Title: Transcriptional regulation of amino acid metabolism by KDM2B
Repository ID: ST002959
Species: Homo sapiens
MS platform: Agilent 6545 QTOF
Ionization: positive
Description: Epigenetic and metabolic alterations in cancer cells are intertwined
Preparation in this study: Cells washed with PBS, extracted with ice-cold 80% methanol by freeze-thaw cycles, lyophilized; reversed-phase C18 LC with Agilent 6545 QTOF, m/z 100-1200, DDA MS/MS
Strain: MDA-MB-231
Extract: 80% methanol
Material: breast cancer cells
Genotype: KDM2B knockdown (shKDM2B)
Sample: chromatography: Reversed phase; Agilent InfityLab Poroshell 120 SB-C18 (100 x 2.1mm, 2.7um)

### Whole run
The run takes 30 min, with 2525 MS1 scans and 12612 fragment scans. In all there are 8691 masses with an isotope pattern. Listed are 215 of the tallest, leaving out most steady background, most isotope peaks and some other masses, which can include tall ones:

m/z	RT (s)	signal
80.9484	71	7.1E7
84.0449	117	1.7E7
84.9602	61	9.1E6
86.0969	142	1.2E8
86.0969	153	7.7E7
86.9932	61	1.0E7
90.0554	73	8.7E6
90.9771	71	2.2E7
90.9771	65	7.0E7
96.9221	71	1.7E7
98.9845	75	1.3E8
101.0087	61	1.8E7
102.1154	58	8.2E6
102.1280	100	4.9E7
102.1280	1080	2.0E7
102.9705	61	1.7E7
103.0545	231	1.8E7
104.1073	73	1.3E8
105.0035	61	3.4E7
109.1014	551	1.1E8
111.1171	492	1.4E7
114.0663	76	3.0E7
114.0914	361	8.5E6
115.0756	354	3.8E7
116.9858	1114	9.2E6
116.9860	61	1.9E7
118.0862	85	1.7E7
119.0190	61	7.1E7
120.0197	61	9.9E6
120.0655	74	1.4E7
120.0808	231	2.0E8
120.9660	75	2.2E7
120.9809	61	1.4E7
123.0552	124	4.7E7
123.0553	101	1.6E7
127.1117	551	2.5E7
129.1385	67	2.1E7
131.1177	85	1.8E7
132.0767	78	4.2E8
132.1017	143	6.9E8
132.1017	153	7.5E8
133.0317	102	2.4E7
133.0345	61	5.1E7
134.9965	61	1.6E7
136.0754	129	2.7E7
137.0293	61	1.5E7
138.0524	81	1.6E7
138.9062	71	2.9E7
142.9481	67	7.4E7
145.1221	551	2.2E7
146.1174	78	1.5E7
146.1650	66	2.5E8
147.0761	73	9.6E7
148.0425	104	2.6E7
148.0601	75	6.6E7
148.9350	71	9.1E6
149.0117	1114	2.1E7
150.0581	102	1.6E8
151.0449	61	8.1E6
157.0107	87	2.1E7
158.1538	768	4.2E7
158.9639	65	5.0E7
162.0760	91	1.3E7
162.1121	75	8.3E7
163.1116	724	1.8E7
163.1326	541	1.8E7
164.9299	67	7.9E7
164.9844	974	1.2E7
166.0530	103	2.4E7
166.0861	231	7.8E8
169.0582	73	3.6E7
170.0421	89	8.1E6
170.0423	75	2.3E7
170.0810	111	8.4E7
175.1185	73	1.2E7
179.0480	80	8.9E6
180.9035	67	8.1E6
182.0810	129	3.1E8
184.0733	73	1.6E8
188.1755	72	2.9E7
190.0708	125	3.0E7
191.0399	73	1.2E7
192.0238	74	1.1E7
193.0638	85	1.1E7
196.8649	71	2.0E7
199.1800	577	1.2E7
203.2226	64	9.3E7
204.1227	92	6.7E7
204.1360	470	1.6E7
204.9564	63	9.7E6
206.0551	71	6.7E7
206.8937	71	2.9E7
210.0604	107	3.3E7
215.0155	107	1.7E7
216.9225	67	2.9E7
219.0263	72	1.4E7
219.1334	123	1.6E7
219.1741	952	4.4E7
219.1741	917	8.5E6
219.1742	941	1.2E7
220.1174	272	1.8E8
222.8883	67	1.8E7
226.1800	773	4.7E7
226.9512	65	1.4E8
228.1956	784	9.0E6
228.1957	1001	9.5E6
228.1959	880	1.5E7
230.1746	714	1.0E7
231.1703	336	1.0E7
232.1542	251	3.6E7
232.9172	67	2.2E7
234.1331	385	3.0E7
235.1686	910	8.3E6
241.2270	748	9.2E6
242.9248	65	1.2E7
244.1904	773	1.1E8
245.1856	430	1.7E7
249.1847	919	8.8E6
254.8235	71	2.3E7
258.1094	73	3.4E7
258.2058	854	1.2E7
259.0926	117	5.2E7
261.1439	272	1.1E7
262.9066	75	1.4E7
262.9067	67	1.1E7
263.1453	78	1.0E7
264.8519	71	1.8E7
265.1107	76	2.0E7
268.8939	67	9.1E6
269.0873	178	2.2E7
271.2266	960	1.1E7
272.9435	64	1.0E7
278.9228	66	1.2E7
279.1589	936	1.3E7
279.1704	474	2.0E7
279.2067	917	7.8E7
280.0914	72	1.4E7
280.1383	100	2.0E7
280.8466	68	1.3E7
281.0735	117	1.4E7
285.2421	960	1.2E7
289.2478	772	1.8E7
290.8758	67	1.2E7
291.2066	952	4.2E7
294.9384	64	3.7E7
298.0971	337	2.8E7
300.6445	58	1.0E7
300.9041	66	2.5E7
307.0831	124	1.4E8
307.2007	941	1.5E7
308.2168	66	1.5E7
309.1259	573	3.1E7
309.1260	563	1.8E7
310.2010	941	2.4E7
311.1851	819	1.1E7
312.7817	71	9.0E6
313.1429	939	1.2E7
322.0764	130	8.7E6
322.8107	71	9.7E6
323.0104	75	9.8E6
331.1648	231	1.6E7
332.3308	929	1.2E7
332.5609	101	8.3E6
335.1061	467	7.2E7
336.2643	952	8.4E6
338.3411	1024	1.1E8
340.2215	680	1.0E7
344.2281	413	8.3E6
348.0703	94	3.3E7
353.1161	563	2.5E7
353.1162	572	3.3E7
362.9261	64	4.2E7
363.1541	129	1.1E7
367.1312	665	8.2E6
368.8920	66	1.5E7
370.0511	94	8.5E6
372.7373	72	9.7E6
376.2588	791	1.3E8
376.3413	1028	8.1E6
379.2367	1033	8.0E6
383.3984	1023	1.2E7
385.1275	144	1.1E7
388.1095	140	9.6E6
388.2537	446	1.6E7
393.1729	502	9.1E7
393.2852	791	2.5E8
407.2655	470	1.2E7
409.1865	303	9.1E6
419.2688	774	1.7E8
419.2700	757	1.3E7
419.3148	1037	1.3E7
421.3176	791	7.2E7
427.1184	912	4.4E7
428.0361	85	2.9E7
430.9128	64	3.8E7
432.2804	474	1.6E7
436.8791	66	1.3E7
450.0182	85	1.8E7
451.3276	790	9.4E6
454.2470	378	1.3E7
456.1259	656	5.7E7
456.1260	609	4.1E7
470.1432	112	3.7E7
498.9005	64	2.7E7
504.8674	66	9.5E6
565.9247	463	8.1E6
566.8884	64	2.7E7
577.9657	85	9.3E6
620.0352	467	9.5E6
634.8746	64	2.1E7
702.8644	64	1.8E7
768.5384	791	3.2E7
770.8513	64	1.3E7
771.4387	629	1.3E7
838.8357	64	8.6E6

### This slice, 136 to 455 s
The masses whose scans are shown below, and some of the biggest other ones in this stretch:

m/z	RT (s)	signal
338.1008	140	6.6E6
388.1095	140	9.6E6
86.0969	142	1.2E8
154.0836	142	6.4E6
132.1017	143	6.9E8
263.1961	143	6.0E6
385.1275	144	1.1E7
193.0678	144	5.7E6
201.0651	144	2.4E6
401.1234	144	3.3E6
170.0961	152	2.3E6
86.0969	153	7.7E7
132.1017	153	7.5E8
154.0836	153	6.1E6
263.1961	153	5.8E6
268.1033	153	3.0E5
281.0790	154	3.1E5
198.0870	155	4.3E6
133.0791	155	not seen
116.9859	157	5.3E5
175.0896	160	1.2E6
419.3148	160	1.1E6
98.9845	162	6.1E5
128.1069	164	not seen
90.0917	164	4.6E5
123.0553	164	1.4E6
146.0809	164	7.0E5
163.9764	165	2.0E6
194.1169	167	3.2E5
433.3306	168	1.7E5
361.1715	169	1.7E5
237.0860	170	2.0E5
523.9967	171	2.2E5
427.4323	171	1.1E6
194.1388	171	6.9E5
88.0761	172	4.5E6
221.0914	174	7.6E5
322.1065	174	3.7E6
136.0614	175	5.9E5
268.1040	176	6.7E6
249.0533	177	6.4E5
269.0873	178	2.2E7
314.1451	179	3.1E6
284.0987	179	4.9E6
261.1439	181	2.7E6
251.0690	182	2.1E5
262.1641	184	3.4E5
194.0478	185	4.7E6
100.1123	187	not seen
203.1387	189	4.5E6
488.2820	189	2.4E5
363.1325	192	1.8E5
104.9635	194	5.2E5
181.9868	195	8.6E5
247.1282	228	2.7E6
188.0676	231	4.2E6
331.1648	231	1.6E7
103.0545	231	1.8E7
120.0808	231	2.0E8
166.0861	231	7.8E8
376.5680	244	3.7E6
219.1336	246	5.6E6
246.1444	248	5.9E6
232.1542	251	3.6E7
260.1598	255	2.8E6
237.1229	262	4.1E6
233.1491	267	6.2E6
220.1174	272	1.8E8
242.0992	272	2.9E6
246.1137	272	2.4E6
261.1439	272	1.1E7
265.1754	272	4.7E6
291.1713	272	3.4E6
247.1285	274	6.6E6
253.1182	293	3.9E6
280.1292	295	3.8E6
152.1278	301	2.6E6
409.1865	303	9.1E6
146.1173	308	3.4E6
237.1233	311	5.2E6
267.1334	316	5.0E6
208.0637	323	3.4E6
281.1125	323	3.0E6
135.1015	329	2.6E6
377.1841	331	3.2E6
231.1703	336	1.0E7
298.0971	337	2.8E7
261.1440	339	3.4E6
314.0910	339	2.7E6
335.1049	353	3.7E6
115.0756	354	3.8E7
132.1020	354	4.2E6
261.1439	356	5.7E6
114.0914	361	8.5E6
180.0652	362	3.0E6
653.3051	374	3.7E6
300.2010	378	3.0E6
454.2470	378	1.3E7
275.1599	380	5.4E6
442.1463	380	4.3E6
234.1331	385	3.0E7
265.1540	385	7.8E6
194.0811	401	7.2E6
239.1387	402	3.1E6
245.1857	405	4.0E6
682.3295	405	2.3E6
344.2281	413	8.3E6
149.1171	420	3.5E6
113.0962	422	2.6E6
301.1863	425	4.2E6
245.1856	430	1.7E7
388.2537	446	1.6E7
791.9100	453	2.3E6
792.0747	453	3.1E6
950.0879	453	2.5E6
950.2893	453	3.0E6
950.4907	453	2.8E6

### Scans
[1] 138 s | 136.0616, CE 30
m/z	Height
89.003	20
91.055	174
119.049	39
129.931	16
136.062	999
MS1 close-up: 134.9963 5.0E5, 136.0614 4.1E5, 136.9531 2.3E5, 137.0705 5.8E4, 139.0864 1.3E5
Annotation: Ion formula probably C5H6N5+. Possibly formed in the source.

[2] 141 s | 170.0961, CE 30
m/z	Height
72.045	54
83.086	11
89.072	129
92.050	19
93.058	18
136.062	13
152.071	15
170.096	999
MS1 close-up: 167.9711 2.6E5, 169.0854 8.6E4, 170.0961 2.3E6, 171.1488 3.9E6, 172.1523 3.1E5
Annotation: Composition C12H12N+; not identified further.

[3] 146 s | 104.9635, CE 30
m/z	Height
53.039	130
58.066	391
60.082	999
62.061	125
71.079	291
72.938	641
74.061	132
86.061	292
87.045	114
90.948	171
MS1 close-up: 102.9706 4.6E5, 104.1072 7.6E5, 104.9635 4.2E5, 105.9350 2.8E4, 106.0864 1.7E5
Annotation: Likely iron adduct ion: FeCH5O2+. Estimated probability 0.97.

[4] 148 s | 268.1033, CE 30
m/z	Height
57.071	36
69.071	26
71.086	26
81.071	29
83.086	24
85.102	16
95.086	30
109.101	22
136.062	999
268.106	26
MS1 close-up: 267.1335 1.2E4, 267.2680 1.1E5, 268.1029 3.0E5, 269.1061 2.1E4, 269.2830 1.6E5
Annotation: [M+H]+ of C10H13N5O4; probably Adenosine, Nc1ncnc2c1ncn2C1OC(CO)C(O)C1O or a near isomer. Estimated probability 0.80.
Possible structures for C10H13N5O4 [M+H]+ (probability):
  Adenosine, Nc1ncnc2c1ncn2C1OC(CO)C(O)C1O: 0.40
  not listed: 0.60
Assigned peaks:
  136.062 C5H6N5+
  268.106 C10H14N5O4+ precursor

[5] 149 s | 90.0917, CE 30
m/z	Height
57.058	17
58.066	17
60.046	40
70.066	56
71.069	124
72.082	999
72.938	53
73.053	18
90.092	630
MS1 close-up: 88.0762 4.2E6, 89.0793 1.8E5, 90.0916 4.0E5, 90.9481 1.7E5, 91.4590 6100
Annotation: C4H12NO+; most likely C4H11NO as [M+H]+. No structure assigned. Estimated probability 0.80.
Possible structures for C4H11NO [M+H]+ (probability):
  Dimethylethanolamine, CN(C)CCO: 0.29
  2-(ethylamino)ethanol, CCNCCO: 0.04
  not listed: 0.67
Assigned peaks:
  72.082 C4H10N+
  90.092 C4H12NO+ precursor

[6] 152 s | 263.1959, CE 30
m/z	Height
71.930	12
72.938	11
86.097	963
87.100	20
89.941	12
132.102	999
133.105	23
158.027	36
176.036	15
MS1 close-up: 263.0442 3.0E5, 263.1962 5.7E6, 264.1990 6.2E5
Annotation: Composition C12H27N2O4+; not identified further. Estimated probability 1.00.
Assigned peaks:
  86.097 C5H12N+
  132.102 C6H14NO2+

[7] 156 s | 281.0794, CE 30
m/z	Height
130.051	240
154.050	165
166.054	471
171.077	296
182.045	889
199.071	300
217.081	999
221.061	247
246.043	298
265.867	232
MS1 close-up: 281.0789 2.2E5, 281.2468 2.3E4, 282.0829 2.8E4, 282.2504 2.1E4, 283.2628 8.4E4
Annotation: C9H17N2O6S+; most likely C9H16N2O6S as [M+H]+. No structure assigned. Estimated probability 0.98.
Assigned peaks:
  130.051 C5H8NO3+
  154.050 C7H8NO3+
  166.054 C5H12NO3S+
  171.077 C7H11N2O3+
  182.045 C8H8NO4+
  199.071 C8H11N2O4+
  246.043 C9H12NO5S+

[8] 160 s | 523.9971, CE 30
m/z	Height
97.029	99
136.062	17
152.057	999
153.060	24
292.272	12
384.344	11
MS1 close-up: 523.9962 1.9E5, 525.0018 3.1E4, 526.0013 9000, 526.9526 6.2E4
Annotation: [M+H]+ of C10H16N5O14P3; probably Guanosine triphosphate, Nc1nc2c(ncn2C2OC(COP(=O)(O)OP(=O)(O)OP(=O)(O)O)C(O)C2O)c(=O)[nH]1 or a near isomer. Estimated probability 0.70.
Possible structures for C10H16N5O14P3 [M+H]+ (probability):
  Guanosine triphosphate, Nc1nc2c(ncn2C2OC(COP(=O)(O)OP(=O)(O)OP(=O)(O)O)C(O)C2O)c(=O)[nH]1: 0.34
  8-hydroxy-ATP, Nc1ncnc2c1nc(O)n2C1OC(COP(=O)(O)OP(=O)(O)OP(=O)(O)O)C(O)C1O: 0.07
  Nc1ncnc2c1N1OC1N2C1OC(COP(=O)(O)OP(=O)(O)OP(=O)(O)O)C(O)C1O: 0.06
  N=c1nc(O)c2ncn(C3OC(COP(=O)(O)OP(=O)(O)O)C(OP(=O)(O)O)C3O)c2[nH]1: 0.04
  not listed: 0.49
Assigned peaks:
  97.029 C5H5O2+

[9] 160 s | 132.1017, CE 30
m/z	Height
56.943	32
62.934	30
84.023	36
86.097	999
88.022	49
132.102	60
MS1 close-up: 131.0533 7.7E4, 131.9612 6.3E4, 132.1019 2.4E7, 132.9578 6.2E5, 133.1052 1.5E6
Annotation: C6H14NO2+; most likely C6H13NO2 as [M+H]+. No structure assigned. Estimated probability 0.78.
Assigned peaks:
  86.097 C5H12N+
  132.102 C6H14NO2+ precursor

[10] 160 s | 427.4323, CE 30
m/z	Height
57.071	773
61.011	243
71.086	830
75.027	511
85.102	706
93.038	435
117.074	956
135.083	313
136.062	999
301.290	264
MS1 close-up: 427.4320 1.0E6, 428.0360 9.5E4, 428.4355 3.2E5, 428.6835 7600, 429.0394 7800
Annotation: Low-mass fragments fit 136.062 C5H6N5+, 85.102 C6H13+, 71.086 C5H11+. Commonly read as 136.062 (protonated adenine), though other structures fit. No confident formula. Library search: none.

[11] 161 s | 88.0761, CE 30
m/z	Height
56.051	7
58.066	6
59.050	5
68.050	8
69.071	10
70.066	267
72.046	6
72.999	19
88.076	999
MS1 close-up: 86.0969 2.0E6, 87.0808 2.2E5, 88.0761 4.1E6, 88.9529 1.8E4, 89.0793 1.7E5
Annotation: Composition C4H10NO+; not identified further. Estimated probability 0.92.
Possible structures (probability):
  Diethanolamine, OCCNCCO as [M+H-H2O]+: 0.28
  1,2-dimethylaziridin-2-ol, CN1CC1(C)O as [M+H]+: 0.05
  2-(1-Aziridinyl)ethanol, OCCN1CC1 as [M+H]+: 0.04
  not listed: 0.63
Assigned peaks:
  70.066 C4H8N+
  88.076 C4H10NO+ precursor

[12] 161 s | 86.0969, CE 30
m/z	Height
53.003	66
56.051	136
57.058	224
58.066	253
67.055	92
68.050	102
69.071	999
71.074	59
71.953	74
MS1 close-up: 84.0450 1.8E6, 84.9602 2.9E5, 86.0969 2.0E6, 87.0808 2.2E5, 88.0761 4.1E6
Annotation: Appears at about the same time as scan 9, whose fragments include this mass, so it may be a piece formed before the scan. Without that clue: Losses from the precursor: NH3 to 69.071, C2H4 to 58.066. Low-mass fragments fit 69.071 C5H9+. No confident formula. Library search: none.

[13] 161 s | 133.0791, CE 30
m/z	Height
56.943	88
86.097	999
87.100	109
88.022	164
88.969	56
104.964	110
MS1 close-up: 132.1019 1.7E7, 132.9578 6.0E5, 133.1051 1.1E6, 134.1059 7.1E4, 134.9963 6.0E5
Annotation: C5H13N2S+; most likely C5H12N2S as [M+H]+. No structure assigned. This scan alone may not settle the call. Estimated probability 0.84.
Possible structures for C5H12N2S [M+H]+ (probability):
  2-(dimethylamino)propanethioamide, CC(C(N)=S)N(C)C: 0.21
  3-propan-2-yl-1,2,5-thiadiazolidine, CC(C)C1CNSN1: 0.06
  2-(ethylamino)propanethioamide, CCNC(C)C(N)=S: 0.06
  2-(propan-2-ylamino)ethanethioamide, CC(C)NCC(N)=S: 0.03
  not listed: 0.64
Assigned peaks:
  86.097 C5H12N+
  88.022 C3H6NS+

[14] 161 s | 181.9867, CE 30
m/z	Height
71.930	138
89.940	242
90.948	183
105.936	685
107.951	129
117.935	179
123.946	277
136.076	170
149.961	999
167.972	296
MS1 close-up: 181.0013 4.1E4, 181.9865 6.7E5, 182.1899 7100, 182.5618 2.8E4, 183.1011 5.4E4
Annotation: Reads as inorganic or metal-containing ion. Estimated probability 0.80.

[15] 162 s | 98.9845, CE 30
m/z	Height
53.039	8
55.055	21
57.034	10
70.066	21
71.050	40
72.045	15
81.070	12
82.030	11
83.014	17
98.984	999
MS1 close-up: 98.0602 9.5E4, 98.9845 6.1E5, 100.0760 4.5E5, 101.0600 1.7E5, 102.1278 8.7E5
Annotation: No confident formula. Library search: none.

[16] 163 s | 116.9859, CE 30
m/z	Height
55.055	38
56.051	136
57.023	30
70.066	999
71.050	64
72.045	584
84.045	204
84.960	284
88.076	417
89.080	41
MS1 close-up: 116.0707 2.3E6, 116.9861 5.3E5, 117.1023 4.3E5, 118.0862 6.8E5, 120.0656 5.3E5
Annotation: Losses from the precursor: CH4O to 84.960. No confident formula. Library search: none.

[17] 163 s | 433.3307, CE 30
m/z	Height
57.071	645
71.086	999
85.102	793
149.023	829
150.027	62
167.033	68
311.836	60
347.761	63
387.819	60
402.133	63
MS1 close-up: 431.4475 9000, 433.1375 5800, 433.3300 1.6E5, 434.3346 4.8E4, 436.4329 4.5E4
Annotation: C27H45O4+; most likely C27H44O4 as [M+H]+. No structure assigned. Estimated probability 0.91.
Possible structures for C27H44O4 [M+H]+ (probability):
  CC(C)CCCCCCCOC(=O)c1ccccc1C(=O)OCCCCCCC(C)C: 0.14
  2-O-decyl 1-O-nonyl benzene-1,2-dicarboxylate, CCCCCCCCCCOC(=O)c1ccccc1C(=O)OCCCCCCCCC: 0.09
  not listed: 0.77
Assigned peaks:
  57.071 C4H9+
  71.086 C5H11+
  85.102 C6H13+
  149.023 C8H5O3+

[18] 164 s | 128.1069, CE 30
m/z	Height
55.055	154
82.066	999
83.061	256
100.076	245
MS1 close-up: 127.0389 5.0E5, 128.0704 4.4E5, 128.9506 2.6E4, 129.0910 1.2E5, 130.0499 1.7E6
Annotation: C7H14NO+; most likely C7H13NO as [M+H]+. No structure assigned. Estimated probability 0.89.
Assigned peaks:
  55.055 C4H7+
  82.066 C5H8N+
  100.076 C5H10NO+

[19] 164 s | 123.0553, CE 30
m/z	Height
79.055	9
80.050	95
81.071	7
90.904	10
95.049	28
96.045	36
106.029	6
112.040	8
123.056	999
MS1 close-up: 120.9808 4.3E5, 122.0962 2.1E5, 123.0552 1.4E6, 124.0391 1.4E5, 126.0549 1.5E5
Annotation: Tentatively Nicotinamide, NC(=O)c1cccnc1 or a related isomer (C6H6N2O, [M+H]+). Estimated probability 0.66.
Possible structures for C6H6N2O [M+H]+ (probability):
  Nicotinamide, NC(=O)c1cccnc1: 0.41
  not listed: 0.59
Assigned peaks:
  80.050 C5H6N+
  96.045 C5H6NO+
  106.029 C6H4NO+
  123.056 C6H7N2O+ precursor

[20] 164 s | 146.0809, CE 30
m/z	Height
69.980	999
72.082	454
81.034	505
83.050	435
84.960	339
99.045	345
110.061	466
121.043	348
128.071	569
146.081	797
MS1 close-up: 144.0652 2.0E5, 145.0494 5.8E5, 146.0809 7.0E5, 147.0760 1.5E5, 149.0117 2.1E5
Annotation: C6H12NO3+; most likely C6H11NO3 as [M+H]+. No structure assigned. Estimated probability 0.77.
Possible structures for C6H11NO3 [M+H]+ (probability):
  2-(aminomethyl)-3,4-dihydro-2H-pyran-3,4-diol, NCC1OC=CC(O)C1O: 0.13
  6-aminocyclohex-4-ene-1,2,3-triol, NC1C=CC(O)C(O)C1O: 0.08
  OCC1CNC(O)C=C1O (in silico): 0.03
  not listed: 0.76
Assigned peaks:
  72.082 C4H10N+
  81.034 C5H5O+
  83.050 C5H7O+
  99.045 C5H7O2+
  110.061 C6H8NO+
  128.071 C6H10NO2+
  146.081 C6H12NO3+ precursor

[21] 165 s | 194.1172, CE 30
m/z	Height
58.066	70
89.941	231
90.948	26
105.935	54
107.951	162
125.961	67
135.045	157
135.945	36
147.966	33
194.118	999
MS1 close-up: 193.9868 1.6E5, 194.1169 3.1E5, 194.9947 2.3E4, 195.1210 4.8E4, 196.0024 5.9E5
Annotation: Ion formula probably C11H16NO2+.

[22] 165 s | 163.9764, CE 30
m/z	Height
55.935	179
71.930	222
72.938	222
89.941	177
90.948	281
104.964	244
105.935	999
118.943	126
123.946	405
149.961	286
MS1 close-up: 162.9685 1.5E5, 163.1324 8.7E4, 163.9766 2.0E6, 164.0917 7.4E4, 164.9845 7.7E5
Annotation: Reads as inorganic or metal-containing ion. Estimated probability 0.80.

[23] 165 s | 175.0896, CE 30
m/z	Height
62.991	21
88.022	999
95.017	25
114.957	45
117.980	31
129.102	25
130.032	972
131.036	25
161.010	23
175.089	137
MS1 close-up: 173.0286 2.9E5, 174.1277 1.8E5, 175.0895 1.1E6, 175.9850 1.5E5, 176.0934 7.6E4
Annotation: C7H15N2OS+; most likely C7H14N2OS as [M+H]+. No structure assigned. Estimated probability 0.89.
Possible structures for C7H14N2OS [M+H]+ (probability):
  N,N-dimethylmorpholine-4-carbothioamide, CN(C)C(=S)N1CCOCC1: 0.37
  not listed: 0.63
Assigned peaks:
  88.022 C3H6NS+
  130.032 C5H8NOS+
  175.089 C7H15N2OS+ precursor

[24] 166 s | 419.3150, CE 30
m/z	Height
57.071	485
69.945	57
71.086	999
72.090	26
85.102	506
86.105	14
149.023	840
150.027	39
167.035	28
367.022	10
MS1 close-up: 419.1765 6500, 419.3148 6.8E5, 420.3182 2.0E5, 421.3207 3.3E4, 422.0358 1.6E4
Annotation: Low-mass fragments fit 85.102 C6H13+, 71.086 C5H11+. No confident formula. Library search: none.

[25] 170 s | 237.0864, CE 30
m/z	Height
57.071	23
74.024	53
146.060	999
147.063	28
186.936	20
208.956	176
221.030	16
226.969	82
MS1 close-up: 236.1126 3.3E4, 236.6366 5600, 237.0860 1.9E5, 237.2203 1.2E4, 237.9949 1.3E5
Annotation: Composition C11H13N2O4+; not identified further. Estimated probability 0.99.
Possible structures for C11H12N2O4 [M+H]+ (probability):
  3-(3-hydroxy-2-oxo-2,3-dihydro-1H-indol-3-yl)-alanine, NC(CC1(O)C(=O)Nc2ccccc21)C(=O)O: 0.34
  O=C(O)C(Cc1c[nH]c2ccc(O)cc12)NO: 0.06
  Formylkynurenine, NC(CC(=O)c1ccccc1NC=O)C(=O)O: 0.04
  not listed: 0.56
Assigned peaks:
  74.024 C2H4NO2+
  146.060 C9H8NO+

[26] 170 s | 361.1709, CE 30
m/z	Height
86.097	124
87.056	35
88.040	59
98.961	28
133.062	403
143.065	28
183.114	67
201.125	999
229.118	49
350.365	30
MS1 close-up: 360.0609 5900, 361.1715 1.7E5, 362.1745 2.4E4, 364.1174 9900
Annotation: C14H25N4O7+; most likely C14H24N4O7 as [M+H]+. No structure assigned. Estimated probability 0.98.
Possible structures for C14H24N4O7 [M+H]+ (probability):
  Asp-Leu-Asn, CC(C)CC(NC(=O)C(N)CC(=O)O)C(=O)NC(CC(N)=O)C(=O)O: 0.15
  not listed: 0.85
Assigned peaks:
  86.097 C5H12N+
  88.040 C3H6NO2+
  133.062 C4H9N2O3+
  183.114 C9H15N2O2+
  201.125 C9H17N2O3+

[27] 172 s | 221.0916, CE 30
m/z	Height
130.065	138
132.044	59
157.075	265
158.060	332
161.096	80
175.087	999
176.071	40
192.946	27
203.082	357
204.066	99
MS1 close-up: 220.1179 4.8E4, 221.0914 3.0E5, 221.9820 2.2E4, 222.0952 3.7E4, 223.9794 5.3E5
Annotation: C11H13N2O3+; most likely C11H12N2O3 as [M+H]+. No structure assigned. Estimated probability 0.94.
Possible structures for C11H12N2O3 [M+H]+ (probability):
  Oxindolylalanine, NC(CC1C(=O)Nc2ccccc21)C(=O)O: 0.46
  O=C(O)C1CC2c3ccccc3NOC2N1: 0.04
  2-(3-amino-2-oxo-3,4-dihydro-1H-quinolin-4-yl)acetic acid, NC1C(=O)Nc2ccccc2C1CC(=O)O: 0.04
  O=C(O)C1CC2(O)c3ccccc3NC2N1: 0.03
  not listed: 0.43
Assigned peaks:
  130.065 C9H8N+
  132.044 C8H6NO+
  158.060 C10H8NO+
  175.087 C10H11N2O+
  176.071 C10H10NO2+
  203.082 C11H11N2O2+
  204.066 C11H10NO3+

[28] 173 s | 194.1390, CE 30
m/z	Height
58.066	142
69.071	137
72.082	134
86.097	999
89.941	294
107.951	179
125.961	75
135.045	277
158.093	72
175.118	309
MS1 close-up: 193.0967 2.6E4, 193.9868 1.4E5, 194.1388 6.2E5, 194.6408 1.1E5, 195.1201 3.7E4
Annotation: Low-mass fragments fit 86.097 C5H12N+. Commonly read as 86.097 (leucine or isoleucine immonium), though other structures fit. No confident formula. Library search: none.

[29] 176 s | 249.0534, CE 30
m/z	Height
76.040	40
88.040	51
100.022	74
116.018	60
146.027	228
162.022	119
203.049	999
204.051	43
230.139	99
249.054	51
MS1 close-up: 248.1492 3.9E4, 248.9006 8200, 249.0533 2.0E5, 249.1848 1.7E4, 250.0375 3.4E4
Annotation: C8H13N2O5S+; most likely C8H12N2O5S as [M+H]+. No structure assigned. Estimated probability 0.95. Class: Carboxylic acids and derivatives.
Possible structures for C8H12N2O5S [M+H]+ (probability):
  CC1(C(=O)O)NC(C(=O)NCC(=O)O)CS1 (in silico): 0.17
  O=C(O)CNC(=O)C1CSCC(C(=O)O)N1 (in silico): 0.03
  not listed: 0.80
Assigned peaks:
  88.040 C3H6NO2+
  100.022 C4H6NS+
  116.018 C4H6NOS+
  146.027 C5H8NO2S+
  162.022 C5H8NO3S+
  203.049 C7H11N2O3S+
  249.054 C8H13N2O5S+ precursor

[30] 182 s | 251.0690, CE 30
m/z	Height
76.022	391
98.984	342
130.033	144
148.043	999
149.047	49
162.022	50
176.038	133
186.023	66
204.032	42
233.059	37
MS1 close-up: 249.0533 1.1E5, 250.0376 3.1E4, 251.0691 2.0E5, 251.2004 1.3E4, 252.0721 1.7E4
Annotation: C8H15N2O5S+; most likely C8H14N2O5S as [M+H]+. No structure assigned. Estimated probability 0.99.
Possible structures for C8H14N2O5S [M+H]+ (probability):
  CC(O)C(=O)NC(CS)C(=O)NCC(=O)O (in silico): 0.21
  not listed: 0.79
Assigned peaks:
  76.022 C2H6NS+
  130.033 C5H8NOS+
  148.043 C5H10NO2S+
  162.022 C5H8NO3S+
  176.038 C6H10NO3S+
  186.023 C7H8NO3S+

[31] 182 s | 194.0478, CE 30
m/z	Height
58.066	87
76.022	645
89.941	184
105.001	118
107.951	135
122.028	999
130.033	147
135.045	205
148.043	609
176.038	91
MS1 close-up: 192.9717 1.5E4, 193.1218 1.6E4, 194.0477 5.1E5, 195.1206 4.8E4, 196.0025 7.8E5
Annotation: C6H12NO4S+; most likely C6H11NO4S as [M+H]+. No structure assigned. Estimated probability 0.99.
Possible structures for C6H11NO4S [M+H]+ (probability):
  Lactoylcysteine, CC(O)C(=O)NC(CS)C(=O)O: 0.44
  O=C(CCO)NC(CS)C(=O)O: 0.07
  not listed: 0.49
Assigned peaks:
  58.066 C3H8N+
  76.022 C2H6NS+
  105.001 C3H5O2S+
  122.028 C3H8NO2S+
  130.033 C5H8NOS+
  148.043 C5H10NO2S+
  176.038 C6H10NO3S+

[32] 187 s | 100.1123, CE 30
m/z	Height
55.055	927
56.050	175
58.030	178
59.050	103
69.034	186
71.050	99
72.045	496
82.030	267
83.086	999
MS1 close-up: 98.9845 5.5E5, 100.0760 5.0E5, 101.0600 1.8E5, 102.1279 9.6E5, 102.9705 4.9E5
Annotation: C6H14N+; most likely C6H13N as [M+H]+. No structure assigned. Estimated probability 0.96.
Possible structures for C6H13N [M+H]+ (probability):
  Cyclohexylamine, NC1CCCCC1: 0.27
  not listed: 0.73
Assigned peaks:
  55.055 C4H7+
  56.050 C3H6N+
  83.086 C6H11+

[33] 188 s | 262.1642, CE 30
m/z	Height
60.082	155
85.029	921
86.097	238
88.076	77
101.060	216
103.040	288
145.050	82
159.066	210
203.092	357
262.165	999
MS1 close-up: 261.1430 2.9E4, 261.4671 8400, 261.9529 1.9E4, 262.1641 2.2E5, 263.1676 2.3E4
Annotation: Fragments are those of a acylcarnitine. Mass fits CAR 5:0;O, C12H23NO5, as [M+H]+.
Assigned peaks:
  60.082 C3H10N+
  85.029 C4H5O2+
  86.097 C5H12N+
  88.076 C4H10NO+
  101.060 C5H9O2+
  103.040 C4H7O3+
  145.050 C6H9O4+
  159.066 C7H11O4+
  203.092 C9H15O5+
  262.165 C12H24NO5+ precursor

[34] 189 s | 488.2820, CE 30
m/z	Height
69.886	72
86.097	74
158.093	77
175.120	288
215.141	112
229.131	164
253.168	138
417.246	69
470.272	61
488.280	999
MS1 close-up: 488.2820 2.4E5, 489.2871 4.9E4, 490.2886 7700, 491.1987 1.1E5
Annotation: Low-mass fragments fit 158.093 C6H12N3O2+, 86.097 C5H12N+. Commonly read as 86.097 (leucine or isoleucine immonium), though other structures fit. No confident formula. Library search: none.

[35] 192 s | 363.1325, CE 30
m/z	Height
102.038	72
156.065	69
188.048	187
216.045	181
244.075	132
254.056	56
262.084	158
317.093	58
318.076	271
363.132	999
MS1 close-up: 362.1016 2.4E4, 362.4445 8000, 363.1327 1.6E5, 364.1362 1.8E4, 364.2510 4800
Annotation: Losses from the precursor: C2H7N to 318.076, C2H6O to 317.093. No confident formula. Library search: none.

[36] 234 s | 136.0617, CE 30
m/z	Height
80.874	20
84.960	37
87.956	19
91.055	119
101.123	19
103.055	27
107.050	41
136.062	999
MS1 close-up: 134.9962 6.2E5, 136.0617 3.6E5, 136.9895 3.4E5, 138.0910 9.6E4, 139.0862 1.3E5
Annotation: Ion formula probably C5H6N5+.

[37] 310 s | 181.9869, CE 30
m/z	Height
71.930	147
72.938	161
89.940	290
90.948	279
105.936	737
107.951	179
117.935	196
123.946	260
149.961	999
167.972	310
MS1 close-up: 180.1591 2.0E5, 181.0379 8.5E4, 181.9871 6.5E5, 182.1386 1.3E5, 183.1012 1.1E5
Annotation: Reads as inorganic or metal-containing ion. Estimated probability 0.80.

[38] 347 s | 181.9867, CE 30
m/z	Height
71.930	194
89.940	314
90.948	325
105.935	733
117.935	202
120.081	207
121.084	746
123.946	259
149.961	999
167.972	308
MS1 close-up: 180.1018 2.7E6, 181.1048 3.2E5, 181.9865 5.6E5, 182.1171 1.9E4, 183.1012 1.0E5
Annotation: Reads as inorganic or metal-containing ion. Estimated probability 0.80.

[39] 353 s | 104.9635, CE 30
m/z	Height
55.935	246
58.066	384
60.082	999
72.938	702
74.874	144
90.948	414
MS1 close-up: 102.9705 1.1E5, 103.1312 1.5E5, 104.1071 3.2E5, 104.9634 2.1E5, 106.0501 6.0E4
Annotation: Likely iron adduct ion: FeCH5O2+. Estimated probability 0.97.

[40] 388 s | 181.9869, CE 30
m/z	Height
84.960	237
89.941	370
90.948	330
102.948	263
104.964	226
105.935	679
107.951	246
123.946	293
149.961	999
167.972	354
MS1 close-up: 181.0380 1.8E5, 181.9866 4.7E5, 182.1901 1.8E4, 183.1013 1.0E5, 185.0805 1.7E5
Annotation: Reads as inorganic or metal-containing ion. Estimated probability 0.80.

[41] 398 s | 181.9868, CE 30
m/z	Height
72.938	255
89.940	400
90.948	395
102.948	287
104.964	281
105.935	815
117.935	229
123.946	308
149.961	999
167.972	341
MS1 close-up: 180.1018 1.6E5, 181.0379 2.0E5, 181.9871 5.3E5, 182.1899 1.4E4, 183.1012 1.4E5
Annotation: Reads as inorganic or metal-containing ion. Estimated probability 0.80.

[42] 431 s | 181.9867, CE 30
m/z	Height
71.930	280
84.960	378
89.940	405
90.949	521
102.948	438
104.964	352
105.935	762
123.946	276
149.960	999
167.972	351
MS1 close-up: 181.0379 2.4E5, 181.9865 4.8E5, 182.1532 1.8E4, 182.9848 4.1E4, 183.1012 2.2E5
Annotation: Reads as inorganic or metal-containing ion. Estimated probability 0.80.

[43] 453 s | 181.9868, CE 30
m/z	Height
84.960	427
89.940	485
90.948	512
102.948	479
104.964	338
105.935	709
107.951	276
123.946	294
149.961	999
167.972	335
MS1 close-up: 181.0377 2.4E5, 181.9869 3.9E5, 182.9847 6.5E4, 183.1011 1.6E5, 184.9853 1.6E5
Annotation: Reads as inorganic or metal-containing ion. Estimated probability 0.80.

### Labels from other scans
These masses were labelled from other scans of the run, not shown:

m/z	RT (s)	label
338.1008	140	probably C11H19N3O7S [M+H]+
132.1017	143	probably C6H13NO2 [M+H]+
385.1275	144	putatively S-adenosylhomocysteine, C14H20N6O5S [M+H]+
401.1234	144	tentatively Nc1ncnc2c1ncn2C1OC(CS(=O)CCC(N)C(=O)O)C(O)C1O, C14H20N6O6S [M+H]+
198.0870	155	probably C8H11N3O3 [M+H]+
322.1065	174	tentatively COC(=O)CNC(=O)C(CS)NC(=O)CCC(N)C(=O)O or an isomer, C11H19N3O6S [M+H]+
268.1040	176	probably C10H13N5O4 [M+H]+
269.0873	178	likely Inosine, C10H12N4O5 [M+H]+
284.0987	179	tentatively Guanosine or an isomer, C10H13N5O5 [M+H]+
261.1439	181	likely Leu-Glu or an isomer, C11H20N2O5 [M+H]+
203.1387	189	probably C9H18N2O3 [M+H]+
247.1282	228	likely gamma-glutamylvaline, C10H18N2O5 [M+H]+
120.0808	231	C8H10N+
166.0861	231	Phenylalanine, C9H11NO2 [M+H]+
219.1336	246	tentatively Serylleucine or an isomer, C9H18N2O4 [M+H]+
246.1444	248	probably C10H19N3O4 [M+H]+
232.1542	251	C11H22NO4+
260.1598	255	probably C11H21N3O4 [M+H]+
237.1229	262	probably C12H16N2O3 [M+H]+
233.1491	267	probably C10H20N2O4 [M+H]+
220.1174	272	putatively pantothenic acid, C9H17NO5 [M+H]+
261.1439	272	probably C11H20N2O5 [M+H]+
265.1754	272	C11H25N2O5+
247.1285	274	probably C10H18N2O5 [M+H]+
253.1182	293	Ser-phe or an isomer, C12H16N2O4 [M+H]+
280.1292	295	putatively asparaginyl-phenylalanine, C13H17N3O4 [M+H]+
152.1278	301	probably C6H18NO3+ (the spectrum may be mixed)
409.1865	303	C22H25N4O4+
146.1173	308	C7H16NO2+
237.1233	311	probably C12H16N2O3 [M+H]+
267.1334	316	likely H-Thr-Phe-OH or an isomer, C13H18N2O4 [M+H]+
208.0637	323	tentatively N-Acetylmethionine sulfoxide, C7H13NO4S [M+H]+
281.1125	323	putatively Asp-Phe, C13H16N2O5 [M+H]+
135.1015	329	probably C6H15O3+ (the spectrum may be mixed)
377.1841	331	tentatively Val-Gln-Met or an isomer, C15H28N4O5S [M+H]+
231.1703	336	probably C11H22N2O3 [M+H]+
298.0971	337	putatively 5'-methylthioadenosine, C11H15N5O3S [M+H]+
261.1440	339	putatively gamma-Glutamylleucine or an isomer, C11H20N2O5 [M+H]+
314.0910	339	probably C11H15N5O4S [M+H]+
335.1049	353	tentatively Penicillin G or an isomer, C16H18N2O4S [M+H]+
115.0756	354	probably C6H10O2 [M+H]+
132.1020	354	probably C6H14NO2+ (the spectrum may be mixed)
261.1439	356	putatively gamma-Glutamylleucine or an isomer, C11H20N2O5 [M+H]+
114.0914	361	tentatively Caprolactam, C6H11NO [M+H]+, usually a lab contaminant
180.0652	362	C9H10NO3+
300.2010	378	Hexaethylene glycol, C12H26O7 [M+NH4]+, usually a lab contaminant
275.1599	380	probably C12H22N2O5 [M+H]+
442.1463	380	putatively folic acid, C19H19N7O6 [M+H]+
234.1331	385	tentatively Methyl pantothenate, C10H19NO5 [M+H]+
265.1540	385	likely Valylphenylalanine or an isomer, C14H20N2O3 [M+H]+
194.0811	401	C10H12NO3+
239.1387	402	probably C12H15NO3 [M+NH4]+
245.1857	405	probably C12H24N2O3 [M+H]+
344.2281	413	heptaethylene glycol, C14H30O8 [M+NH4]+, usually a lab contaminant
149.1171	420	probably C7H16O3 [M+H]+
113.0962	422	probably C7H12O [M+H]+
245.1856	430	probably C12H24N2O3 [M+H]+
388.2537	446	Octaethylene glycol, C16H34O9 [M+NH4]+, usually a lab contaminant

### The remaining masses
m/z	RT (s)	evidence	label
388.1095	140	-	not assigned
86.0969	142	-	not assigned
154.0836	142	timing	probably [M+Na]+ of the molecule that gives 132.1017 (C6H13NO2)
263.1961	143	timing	probably [2M+H]+ of the molecule that gives 132.1017 (C6H13NO2)
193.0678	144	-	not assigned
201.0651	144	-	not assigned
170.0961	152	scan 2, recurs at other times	probably C12H12N+ (perhaps background, or a peak's tail)
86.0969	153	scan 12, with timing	probably an in-source fragment of the molecule that gives 132.1017 (C6H13NO2)
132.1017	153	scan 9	probably C6H13NO2 [M+H]+
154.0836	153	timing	probably [M+Na]+ of the molecule that gives 132.1017 (C6H13NO2)
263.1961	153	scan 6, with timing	probably [2M+H]+ of the molecule that gives 132.1017 (C6H13NO2)
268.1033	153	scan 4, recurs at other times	likely Adenosine or an isomer, C10H13N5O4 [M+H]+ (perhaps background, or a peak's tail)
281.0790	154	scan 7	probably C9H16N2O6S [M+H]+
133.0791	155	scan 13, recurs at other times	probably C5H12N2S [M+H]+ (not in the survey scan, so doubtful) (perhaps background, or a peak's tail)
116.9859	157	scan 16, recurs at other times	not assigned (perhaps background, or a peak's tail)
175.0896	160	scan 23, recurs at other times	probably C7H14N2OS [M+H]+ (perhaps background, or a peak's tail)
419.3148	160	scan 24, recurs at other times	not assigned (perhaps background, or a peak's tail)
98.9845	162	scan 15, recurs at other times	not assigned (perhaps background, or a peak's tail)
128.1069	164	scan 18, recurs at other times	probably C7H13NO [M+H]+ (not in the survey scan, so doubtful) (perhaps background, or a peak's tail)
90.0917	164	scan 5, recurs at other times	probably C4H11NO [M+H]+ (perhaps background, or a peak's tail)
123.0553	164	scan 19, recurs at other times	tentatively Nicotinamide or an isomer, C6H6N2O [M+H]+ (perhaps background, or a peak's tail)
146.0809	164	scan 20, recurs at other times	probably C6H11NO3 [M+H]+ (perhaps background, or a peak's tail)
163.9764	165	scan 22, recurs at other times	probably an inorganic or metal-containing ion (perhaps background, or a peak's tail)
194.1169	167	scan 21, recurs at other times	tentatively C11H16NO2+ (perhaps background, or a peak's tail)
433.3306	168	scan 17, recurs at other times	probably C27H44O4 [M+H]+ (perhaps background, or a peak's tail)
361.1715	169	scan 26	probably C14H24N4O7 [M+H]+
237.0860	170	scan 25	C11H13N2O4+
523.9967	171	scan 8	likely Guanosine triphosphate or an isomer, C10H16N5O14P3 [M+H]+
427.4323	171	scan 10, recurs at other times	not assigned (perhaps background, or a peak's tail)
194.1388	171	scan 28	not assigned
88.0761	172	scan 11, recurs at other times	C4H10NO+ (perhaps background, or a peak's tail)
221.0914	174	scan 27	probably C11H12N2O3 [M+H]+
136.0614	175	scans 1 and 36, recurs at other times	tentatively C5H6N5+ (perhaps background, or a peak's tail)
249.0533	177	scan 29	probably C8H12N2O5S [M+H]+
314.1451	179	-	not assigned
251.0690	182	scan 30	probably C8H14N2O5S [M+H]+
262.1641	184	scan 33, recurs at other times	CAR 5:0;O, C12H23NO5 [M+H]+ (perhaps background, or a peak's tail)
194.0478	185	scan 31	probably C6H11NO4S [M+H]+
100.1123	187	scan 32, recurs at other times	probably C6H13N [M+H]+ (not in the survey scan, so doubtful) (perhaps background, or a peak's tail)
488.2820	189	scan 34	not assigned
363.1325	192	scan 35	not assigned
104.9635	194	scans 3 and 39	probably an iron adduct ion
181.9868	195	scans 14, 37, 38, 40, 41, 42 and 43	probably an inorganic or metal-containing ion
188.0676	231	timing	probably [M+Na]+ of the molecule that gives 166.0861 (Phenylalanine)
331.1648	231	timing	probably [2M+H]+ of the molecule that gives 166.0861 (Phenylalanine)
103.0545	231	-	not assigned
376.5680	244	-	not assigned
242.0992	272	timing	probably [M+Na]+ of the molecule that gives 220.1174 (putatively pantothenic acid)
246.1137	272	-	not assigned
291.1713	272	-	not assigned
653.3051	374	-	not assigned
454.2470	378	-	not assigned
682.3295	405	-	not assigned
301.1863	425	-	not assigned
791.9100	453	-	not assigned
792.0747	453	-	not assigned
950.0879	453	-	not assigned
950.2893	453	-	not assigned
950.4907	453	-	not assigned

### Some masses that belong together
- At 143 s, 3 masses probably come from one molecule, C6H13NO2: 132.1017 [M+H]+, 154.0836 [M+Na]+ and 263.1961 [2M+H]+.
- At 153 s, 4 masses probably come from one molecule, C6H13NO2: 132.1017 [M+H]+, 154.0836 [M+Na]+, 263.1961 [2M+H]+ and 86.0969 fragment.
- At 231 s, 3 masses probably come from one molecule, Phenylalanine (C9H11NO2): 166.0861 [M+H]+, 188.0676 [M+Na]+ and 331.1648 [2M+H]+.
- At 272 s, 2 masses probably come from one molecule, putatively pantothenic acid (C9H17NO5): 220.1174 [M+H]+ and 242.0992 [M+Na]+.